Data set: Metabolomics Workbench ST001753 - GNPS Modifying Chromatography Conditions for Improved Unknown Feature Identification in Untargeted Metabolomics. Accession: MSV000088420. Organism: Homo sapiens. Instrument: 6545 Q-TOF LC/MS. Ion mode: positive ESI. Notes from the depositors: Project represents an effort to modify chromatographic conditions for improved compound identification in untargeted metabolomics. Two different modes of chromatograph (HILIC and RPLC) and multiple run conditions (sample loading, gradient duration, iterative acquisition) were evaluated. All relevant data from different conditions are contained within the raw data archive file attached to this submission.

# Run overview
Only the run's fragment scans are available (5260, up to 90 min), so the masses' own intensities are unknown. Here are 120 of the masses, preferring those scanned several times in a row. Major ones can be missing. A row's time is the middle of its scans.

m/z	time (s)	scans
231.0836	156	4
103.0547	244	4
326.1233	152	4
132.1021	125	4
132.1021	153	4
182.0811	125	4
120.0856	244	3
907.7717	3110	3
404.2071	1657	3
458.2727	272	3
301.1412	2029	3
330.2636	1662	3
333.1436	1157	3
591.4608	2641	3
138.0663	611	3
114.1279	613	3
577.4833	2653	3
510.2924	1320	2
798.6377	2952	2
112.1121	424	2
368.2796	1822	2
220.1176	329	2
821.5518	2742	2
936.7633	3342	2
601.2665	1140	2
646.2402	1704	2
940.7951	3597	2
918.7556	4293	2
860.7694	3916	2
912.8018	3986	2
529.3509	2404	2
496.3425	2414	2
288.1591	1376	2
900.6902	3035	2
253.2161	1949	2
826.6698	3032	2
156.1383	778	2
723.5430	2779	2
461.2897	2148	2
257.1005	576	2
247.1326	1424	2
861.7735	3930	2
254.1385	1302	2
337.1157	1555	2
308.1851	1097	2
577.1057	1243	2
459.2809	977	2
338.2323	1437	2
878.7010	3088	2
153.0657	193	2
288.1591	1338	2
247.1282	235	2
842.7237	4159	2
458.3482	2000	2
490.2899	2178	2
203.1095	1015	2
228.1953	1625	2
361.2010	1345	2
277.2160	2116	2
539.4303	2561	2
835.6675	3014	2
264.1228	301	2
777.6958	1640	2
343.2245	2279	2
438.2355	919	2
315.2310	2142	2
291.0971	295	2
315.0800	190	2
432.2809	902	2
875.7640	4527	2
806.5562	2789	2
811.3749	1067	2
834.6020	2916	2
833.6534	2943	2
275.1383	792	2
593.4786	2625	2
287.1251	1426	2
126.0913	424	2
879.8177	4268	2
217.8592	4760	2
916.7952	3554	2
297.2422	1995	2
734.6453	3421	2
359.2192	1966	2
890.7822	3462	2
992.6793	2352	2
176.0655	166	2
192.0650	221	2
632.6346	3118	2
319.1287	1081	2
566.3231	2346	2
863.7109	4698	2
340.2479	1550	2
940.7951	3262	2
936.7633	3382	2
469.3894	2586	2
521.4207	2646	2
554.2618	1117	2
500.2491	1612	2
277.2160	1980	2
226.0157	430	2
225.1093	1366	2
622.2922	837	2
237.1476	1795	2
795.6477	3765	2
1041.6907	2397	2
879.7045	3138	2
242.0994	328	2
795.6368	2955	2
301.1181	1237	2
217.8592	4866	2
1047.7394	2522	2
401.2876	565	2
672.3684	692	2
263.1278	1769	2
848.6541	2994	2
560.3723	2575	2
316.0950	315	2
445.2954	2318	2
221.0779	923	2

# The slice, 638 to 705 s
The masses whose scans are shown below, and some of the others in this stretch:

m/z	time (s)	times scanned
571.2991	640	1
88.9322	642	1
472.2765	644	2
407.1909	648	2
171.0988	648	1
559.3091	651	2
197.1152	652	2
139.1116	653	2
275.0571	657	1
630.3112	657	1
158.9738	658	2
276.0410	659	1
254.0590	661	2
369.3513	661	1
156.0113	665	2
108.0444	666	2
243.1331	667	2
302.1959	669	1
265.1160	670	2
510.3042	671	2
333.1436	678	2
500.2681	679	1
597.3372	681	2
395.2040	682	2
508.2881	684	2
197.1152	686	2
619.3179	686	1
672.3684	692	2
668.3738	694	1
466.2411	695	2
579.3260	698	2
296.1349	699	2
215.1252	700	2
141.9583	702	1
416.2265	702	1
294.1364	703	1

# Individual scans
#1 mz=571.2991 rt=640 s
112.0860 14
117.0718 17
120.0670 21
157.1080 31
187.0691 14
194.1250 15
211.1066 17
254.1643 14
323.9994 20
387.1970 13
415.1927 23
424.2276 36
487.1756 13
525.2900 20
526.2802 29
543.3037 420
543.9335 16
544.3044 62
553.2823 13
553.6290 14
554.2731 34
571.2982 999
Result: Ion formula probably C27H39N8O6+. Confidence 0.76. Class: Carboxylic acids and derivatives.
Assigned peaks:
- 157.1080: C6H13N4O+
- 211.1066: C10H15N2O3+
- 424.2276: C18H30N7O5+ (loss of C9H9NO)
- 525.2900: C26H37N8O4+ (loss of CH2O2)
- 543.3037: C26H39N8O5+ (loss of CO)
- 554.2731: C27H36N7O6+ (loss of NH3)
- 571.2982: C27H39N8O6+ precursor
Possible structures for C27H38N8O6 [M+H]+ (probability):
- N=C(N)NCCCC1NC(=O)C2CCCN2C(=O)CNC(=O)C2CC(O)CN2C(=O)C(Cc2ccccc2)NC1=O (in silico): 5%
- N=C(N)NCCCC1NC(=O)C2CCCN2C(=O)C(Cc2ccc(O)cc2)NC(=O)CNC(=O)C2CCCN2C1=O (in silico): 5%
- not listed: 90%

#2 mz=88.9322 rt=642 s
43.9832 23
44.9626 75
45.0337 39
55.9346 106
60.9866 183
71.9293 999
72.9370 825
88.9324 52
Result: Reads as inorganic or metal-containing ion. Confidence 0.80.

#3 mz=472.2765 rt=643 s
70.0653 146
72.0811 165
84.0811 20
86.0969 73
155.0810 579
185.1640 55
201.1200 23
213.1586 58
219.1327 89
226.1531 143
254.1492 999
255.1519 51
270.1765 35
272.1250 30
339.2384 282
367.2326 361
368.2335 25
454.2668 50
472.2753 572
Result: C21H38N5O7+; most likely C21H37N5O7 as [M+H]+. No structure assigned. Confidence 0.98. Class: Polypeptides.
Assigned peaks:
- 70.0653: C4H8N+
- 72.0811: C4H10N+
- 86.0969: C5H12N+
- 155.0810: C7H11N2O2+
- 185.1640: C10H21N2O+
- 213.1586: C11H21N2O2+
- 219.1327: C9H19N2O4+
- 254.1492: C12H20N3O3+
- 367.2326: C18H31N4O4+ (loss of C3H7NO3)
- 454.2668: C21H36N5O6+ (loss of H2O)
- 472.2753: C21H38N5O7+ precursor
Possible structures for C21H37N5O7 [M+H]+ (probability):
- CCC(C)C(NC(=O)C(NC(=O)CNC(=O)C1CCCN1)C(C)C)C(=O)NC(CO)C(=O)O (in silico): 10%
- CC(C)CC(NC(=O)C(NC(=O)CNC(=O)C1CCCN1)C(C)C)C(=O)NC(CO)C(=O)O (in silico): 4%
- not listed: 86%

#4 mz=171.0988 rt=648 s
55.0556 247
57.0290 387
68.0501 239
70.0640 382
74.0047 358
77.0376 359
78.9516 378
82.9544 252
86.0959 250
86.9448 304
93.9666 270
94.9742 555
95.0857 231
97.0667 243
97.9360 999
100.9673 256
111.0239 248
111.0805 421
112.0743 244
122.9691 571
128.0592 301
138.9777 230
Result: Unassigned.

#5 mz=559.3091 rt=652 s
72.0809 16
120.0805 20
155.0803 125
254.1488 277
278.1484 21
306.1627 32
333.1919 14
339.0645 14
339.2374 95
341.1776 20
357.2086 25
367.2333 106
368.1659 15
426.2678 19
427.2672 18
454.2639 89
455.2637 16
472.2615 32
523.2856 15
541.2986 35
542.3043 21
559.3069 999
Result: C24H43N6O9+; most likely C24H42N6O9 as [M+H]+. No structure assigned. Confidence 0.89. Class: Polypeptides.
Assigned peaks:
- 72.0809: C4H10N+
- 120.0805: C8H10N+
- 155.0803: C7H11N2O2+
- 254.1488: C12H20N3O3+
- 278.1484: C14H20N3O3+
- 333.1919: C17H25N4O3+
- 341.1776: C10H25N6O7+
- 357.2086: C11H29N6O7+
- 368.1659: C13H26N3O9+ (loss of C11H17N3)
- 426.2678: C19H40NO9+ (loss of C5H3N5)
- 454.2639: C21H36N5O6+ (loss of C3H7NO3)
- 472.2615: C20H36N6O7+•
- 523.2856: C24H39N6O7+ (loss of 2 H2O)
- 541.2986: C24H41N6O8+ (loss of H2O)
- 559.3069: C24H43N6O9+ precursor
Possible structures for C24H42N6O9 [M+H]+ (probability):
- CC(C)CC(NC(=O)C(NC(=O)CNC(=O)C1CCCN1)C(C)C)C(=O)NC(CO)C(=O)NC(CO)C(=O)O: 22%
- CCC(C)C(NC(=O)C(NC(=O)CNC(=O)C1CCCN1)C(C)C)C(=O)NC(CO)C(=O)NC(CO)C(=O)O (in silico): 4%
- not listed: 74%

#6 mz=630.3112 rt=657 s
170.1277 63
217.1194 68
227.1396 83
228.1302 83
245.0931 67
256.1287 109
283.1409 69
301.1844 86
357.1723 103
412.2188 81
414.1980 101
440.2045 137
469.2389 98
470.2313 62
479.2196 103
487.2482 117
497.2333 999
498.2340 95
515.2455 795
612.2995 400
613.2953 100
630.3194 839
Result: Mass differences fit H2O to 612.2995. By mass alone: 170.1277 C8H16N3O+.

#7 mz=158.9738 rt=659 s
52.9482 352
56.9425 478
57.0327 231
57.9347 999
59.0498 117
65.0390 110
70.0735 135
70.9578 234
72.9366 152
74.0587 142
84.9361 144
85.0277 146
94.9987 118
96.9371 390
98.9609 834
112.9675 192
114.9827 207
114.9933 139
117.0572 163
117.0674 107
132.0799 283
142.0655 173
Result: Reads as inorganic or metal-containing ion. This scan alone may not settle the call. Confidence 0.78.

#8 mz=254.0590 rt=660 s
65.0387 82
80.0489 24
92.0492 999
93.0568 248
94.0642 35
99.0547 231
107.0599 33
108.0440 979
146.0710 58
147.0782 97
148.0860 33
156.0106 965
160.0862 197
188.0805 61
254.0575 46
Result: C10H12N3O3S+; most likely C10H11N3O3S as [M+H]+. No structure assigned. Confidence 0.99. Class: Benzene and substituted derivatives.
Assigned peaks:
- 65.0387: C5H5+ (loss of C5H7N3O3S)
- 92.0492: C6H6N+ (loss of C4H6N2O3S)
- 93.0568: C6H7N+•
- 99.0547: C4H7N2O+ (loss of C6H5NO2S)
- 108.0440: C6H6NO+ (loss of C4H6N2O2S)
- 146.0710: C8H8N3+ (loss of C2H4O3S)
- 156.0106: C6H6NO2S+ (loss of C4H6N2O)
- 160.0862: C9H10N3+ (loss of CH2O3S)
- 188.0805: C10H10N3O+ (loss of H2O2S)
- 254.0575: C10H12N3O3S+ precursor

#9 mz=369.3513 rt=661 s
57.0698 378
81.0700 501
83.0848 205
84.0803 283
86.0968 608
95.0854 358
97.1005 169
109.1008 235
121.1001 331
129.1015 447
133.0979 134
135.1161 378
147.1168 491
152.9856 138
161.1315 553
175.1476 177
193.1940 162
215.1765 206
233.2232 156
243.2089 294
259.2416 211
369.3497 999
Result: By mass alone: 161.1315 C12H17+, 147.1168 C11H15+, 135.1161 C10H15+, 121.1001 C9H13+, 109.1008 C8H13+, 97.1005 C7H13+, 95.0854 C7H11+, 86.0968 C5H12N+, 84.0803 C5H10N+, 83.0848 C6H11+, 81.0700 C6H9+, 57.0698 C4H9+.

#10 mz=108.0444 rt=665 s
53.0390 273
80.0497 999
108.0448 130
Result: C6H6NO+; most likely C6H5NO as [M+H]+. No structure assigned. Confidence 0.98.
Assigned peaks:
- 53.0390: C4H5+ (loss of C2HNO)
- 80.0497: C5H6N+ (loss of CO)
- 108.0448: C6H6NO+ precursor
Possible structures for C6H5NO [M+H]+ (probability):
- Pyridine-3-carbaldehyde, O=Cc1cccnc1: 28%
- Pyridine-2-carbaldehyde, O=Cc1ccccn1: 6%
- Pyridine-4-carbaldehyde, O=Cc1ccncc1: 5%
- not listed: 61%

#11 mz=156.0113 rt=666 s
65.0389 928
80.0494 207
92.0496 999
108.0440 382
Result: Composition C6H6NO2S+; not identified further. Confidence 1.00. Class: Benzene and substituted derivatives.
Assigned peaks:
- 65.0389: C5H5+ (loss of CHNO2S)
- 80.0494: C5H6N+ (loss of CO2S)
- 92.0496: C6H6N+ (loss of O2S)
- 108.0440: C6H6NO+ (loss of OS)

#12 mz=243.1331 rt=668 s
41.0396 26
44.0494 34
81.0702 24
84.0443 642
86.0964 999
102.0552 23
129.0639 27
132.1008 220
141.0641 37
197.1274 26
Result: Composition C11H19N2O4+; not identified further. Confidence 1.00. Class: Carboxylic acids and derivatives.
Assigned peaks:
- 84.0443: C4H6NO+ (loss of C7H13NO3)
- 86.0964: C5H12N+ (loss of C6H7NO4)
- 132.1008: C6H14NO2+ (loss of C5H5NO2)

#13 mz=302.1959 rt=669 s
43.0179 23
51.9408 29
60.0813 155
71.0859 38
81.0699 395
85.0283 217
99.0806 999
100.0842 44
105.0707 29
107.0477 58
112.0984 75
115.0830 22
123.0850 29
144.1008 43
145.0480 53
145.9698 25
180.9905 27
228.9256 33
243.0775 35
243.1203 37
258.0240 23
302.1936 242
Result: C15H28NO5+; most likely C15H27NO5 as [M+H]+. No structure assigned. Confidence 0.90.
Assigned peaks:
- 60.0813: C3H10N+
- 81.0699: C6H9+
- 85.0283: C4H5O2+
- 99.0806: C6H11O+
- 144.1008: C7H14NO2+ (loss of C8H14O3)
- 302.1936: C15H28NO5+ precursor
Possible structures for C15H27NO5 [M+H]+ (probability):
- CC1CCCC(CC(=O)OC(CC(=O)[O-])C[N+](C)(C)C)O1 (in silico): 12%
- CCC1CCC(CC(=O)OC(CC(=O)[O-])C[N+](C)(C)C)O1 (in silico): 3%
- not listed: 85%

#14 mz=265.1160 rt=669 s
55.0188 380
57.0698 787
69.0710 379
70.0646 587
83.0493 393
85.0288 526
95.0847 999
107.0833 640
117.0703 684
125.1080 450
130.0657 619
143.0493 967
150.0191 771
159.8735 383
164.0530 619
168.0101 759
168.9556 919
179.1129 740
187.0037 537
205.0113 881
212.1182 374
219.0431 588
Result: By mass alone: 95.0847 C7H11+, 85.0288 C4H5O2+, 83.0493 C5H7O+, 70.0646 C4H8N+, 57.0698 C4H9+.

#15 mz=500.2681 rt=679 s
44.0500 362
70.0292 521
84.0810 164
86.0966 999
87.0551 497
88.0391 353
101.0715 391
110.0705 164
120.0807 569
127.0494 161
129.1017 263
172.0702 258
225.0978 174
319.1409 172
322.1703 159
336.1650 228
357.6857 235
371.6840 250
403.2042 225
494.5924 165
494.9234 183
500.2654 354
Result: By mass alone: 127.0494 C5H7N2O2+, 120.0807 C8H10N+, 110.0705 C5H8N3+, 101.0715 C4H9N2O+, 88.0391 C3H6NO2+, 87.0551 C3H7N2O+, 86.0966 C5H12N+, 84.0810 C5H10N+, 70.0292 C3H4NO+, 44.0500 C2H6N+.

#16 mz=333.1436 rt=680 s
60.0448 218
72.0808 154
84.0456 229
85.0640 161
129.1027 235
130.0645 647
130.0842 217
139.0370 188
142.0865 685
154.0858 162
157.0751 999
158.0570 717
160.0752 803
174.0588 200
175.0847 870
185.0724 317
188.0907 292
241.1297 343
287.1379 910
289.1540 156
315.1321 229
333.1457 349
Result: C17H21N2O5+; most likely C17H20N2O5 as [M+H]+. No structure assigned. Confidence 0.72.
Assigned peaks:
- 60.0448: C2H6NO+
- 72.0808: C4H10N+
- 85.0640: C5H9O+
- 129.1027: C6H13N2O+
- 130.0645: C9H8N+
- 142.0865: C7H12NO2+ (loss of C10H9NO3)
- 154.0858: C8H12NO2+ (loss of C9H9NO3)
- 157.0751: C10H9N2+ (loss of C7H12O5)
- 160.0752: C10H10NO+ (loss of C7H11NO4)
- 188.0907: C8H14NO4+ (loss of C9H7NO)
- 287.1379: C16H19N2O3+ (loss of CH2O2)
- 289.1540: C16H21N2O3+ (loss of CO2)
- 315.1321: C17H19N2O4+ (loss of H2O)
- 333.1457: C17H21N2O5+ precursor
Possible structures for C17H20N2O5 [M+H]+ (probability):
- CC(C)CC1(C(=O)O)NC(C(=O)O)CC12C(=O)Nc1ccccc12 (in silico): 12%
- not listed: 88%

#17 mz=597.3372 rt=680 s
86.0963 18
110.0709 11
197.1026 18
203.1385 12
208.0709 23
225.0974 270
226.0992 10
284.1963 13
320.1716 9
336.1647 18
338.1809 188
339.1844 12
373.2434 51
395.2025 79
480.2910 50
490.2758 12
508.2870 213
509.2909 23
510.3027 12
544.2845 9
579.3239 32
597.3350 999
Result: C26H45N8O8+; most likely C26H44N8O8 as [M+H]+. No structure assigned. Confidence 0.91. Class: Polypeptides.
Assigned peaks:
- 86.0963: C5H12N+
- 110.0709: C5H8N3+
- 197.1026: C8H13N4O2+
- 203.1385: C9H19N2O3+
- 208.0709: C9H10N3O3+
- 284.1963: C14H26N3O3+
- 395.2025: C17H27N6O5+
- 480.2910: C22H38N7O5+ (loss of C4H7NO3)
- 490.2758: C23H36N7O5+ (loss of C3H9NO3)
- 508.2870: C23H38N7O6+ (loss of C3H7NO2)
- 510.3027: C23H40N7O6+ (loss of C3H5NO2)
- 579.3239: C26H43N8O7+ (loss of H2O)
- 597.3350: C26H45N8O8+ precursor

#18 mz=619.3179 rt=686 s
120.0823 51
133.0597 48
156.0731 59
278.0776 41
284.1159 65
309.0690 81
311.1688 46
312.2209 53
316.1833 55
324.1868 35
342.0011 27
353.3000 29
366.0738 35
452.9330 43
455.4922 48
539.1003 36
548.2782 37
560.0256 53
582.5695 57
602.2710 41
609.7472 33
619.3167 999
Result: Comes out with scan 17, and the two masses fit one molecule, C26H44N8O8, as [M+H]+ there and [M+Na]+ here. The ion is then C26H44N8NaO8+.
Assigned peaks:
- 133.0597: C4H9N2O3+
- 324.1868: C11H26N5O6+
- 548.2782: C23H39N7NaO7+ (loss of C3H5NO)
- 619.3167: C26H44N8NaO8+ precursor

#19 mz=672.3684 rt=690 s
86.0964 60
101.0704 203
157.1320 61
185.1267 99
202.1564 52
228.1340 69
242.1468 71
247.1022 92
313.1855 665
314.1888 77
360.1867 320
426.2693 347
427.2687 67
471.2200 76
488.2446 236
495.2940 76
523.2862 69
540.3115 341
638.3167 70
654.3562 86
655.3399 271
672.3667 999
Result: C28H50N9O10+; most likely C28H49N9O10 as [M+H]+. No structure assigned. Confidence 0.99.
Assigned peaks:
- 86.0964: C5H12N+
- 101.0704: C4H9N2O+
- 228.1340: C10H18N3O3+
- 247.1022: C8H15N4O5+
- 488.2446: C19H34N7O8+ (loss of C9H16N2O2)
- 523.2862: C24H39N6O7+ (loss of C4H11N3O3)
- 654.3562: C28H48N9O9+ (loss of H2O)
- 655.3399: C28H47N8O10+ (loss of NH3)
- 672.3667: C28H50N9O10+ precursor

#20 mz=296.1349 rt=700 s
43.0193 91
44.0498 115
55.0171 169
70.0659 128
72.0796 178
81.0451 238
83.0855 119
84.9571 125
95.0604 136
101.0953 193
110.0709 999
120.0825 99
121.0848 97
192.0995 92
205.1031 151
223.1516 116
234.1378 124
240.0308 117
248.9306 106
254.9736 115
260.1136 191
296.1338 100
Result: Ion formula probably C12H18N5O4+. Confidence 0.66.
Assigned peaks:
- 44.0498: C2H6N+
- 55.0171: C3H3O+
- 70.0659: C4H8N+
- 81.0451: C4H5N2+
- 83.0855: C6H11+
- 95.0604: C5H7N2+
- 101.0953: C6H13O+ (loss of C6H5N5O3)
- 110.0709: C5H8N3+ (loss of C7H10N2O4)
- 121.0848: C5H13O3+ (loss of C7H5N5O)
- 260.1136: C12H14N5O2+ (loss of 2 H2O)
- 296.1338: C12H18N5O4+ precursor

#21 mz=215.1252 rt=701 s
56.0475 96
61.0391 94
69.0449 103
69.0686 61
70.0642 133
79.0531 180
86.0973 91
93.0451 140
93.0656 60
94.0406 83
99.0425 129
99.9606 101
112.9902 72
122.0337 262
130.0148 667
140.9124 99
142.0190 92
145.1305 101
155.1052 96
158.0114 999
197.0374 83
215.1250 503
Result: By mass alone: 93.0451 C5H5N2+, 70.0642 C4H8N+, 69.0449 C3H5N2+.

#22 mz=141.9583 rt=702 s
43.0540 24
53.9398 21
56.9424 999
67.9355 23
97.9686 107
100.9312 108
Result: Reads as inorganic or metal-containing ion. Confidence 0.80.

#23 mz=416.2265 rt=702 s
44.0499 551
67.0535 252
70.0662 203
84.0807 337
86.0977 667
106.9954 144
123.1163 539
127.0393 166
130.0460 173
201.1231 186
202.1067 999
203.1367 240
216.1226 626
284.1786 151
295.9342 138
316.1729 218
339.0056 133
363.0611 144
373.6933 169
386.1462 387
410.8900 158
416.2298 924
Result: By mass alone: 127.0393 C6H7O3+, 123.1163 C9H15+, 84.0807 C5H10N+, 67.0535 C5H7+, 44.0499 C2H6N+.

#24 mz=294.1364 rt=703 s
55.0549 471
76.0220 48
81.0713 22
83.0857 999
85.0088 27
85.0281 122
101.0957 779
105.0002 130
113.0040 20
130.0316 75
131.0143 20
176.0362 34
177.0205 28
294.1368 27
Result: Composition C12H24NO5S+; not identified further. Confidence 0.92. Class: Carboxylic acids and derivatives.
Assigned peaks:
- 55.0549: C4H7+
- 76.0220: C2H6NS+
- 83.0857: C6H11+
- 85.0281: C4H5O2+
- 101.0957: C6H13O+ (loss of C6H11NO4S)
- 105.0002: C3H5O2S+ (loss of C9H19NO3)
- 130.0316: C5H8NOS+ (loss of C7H16O4)
- 294.1368: C12H24NO5S+ precursor

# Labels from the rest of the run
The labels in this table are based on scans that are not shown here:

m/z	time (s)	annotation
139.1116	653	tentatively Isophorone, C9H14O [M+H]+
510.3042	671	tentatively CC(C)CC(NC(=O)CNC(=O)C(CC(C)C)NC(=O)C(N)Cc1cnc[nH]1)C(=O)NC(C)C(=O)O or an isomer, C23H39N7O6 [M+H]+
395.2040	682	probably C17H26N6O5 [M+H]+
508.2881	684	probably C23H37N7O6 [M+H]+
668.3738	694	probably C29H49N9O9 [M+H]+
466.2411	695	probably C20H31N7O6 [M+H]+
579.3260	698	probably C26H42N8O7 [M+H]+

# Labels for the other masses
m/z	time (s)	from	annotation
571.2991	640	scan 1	tentatively C27H39N8O6+
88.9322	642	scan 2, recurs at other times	probably an inorganic or metal-containing ion (perhaps background, or a peak's tail)
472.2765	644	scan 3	probably C21H37N5O7 [M+H]+
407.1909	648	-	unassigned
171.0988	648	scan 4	unassigned
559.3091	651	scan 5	probably C24H42N6O9 [M+H]+
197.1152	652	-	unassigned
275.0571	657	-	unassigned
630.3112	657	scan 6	unassigned
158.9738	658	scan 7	probably an inorganic or metal-containing ion
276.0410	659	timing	probably [M+Na]+ of the molecule that gives 254.0590 (C10H11N3O3S)
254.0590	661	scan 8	probably C10H11N3O3S [M+H]+
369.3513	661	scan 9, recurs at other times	unassigned (perhaps background, or a peak's tail)
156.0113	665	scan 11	C6H6NO2S+
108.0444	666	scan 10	probably C6H5NO [M+H]+
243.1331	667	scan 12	C11H19N2O4+
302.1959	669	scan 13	probably C15H27NO5 [M+H]+
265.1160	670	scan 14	unassigned
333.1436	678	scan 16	probably C17H20N2O5 [M+H]+
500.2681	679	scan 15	unassigned
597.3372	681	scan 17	probably C26H44N8O8 [M+H]+
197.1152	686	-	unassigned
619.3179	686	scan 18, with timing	probably [M+Na]+ of the molecule that gives 597.3372 (C26H44N8O8)
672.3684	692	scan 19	probably C28H49N9O10 [M+H]+
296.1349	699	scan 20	tentatively C12H18N5O4+
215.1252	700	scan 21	unassigned
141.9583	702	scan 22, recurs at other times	probably an inorganic or metal-containing ion (perhaps background, or a peak's tail)
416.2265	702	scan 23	unassigned
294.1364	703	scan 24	C12H24NO5S+

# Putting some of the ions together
- At 661 s, 2 masses probably come from one molecule, C10H11N3O3S: 254.0590 [M+H]+ and 276.0410 [M+Na]+.
- At 681 s, 2 masses probably come from one molecule, C26H44N8O8: 597.3372 [M+H]+ and 619.3179 [M+Na]+.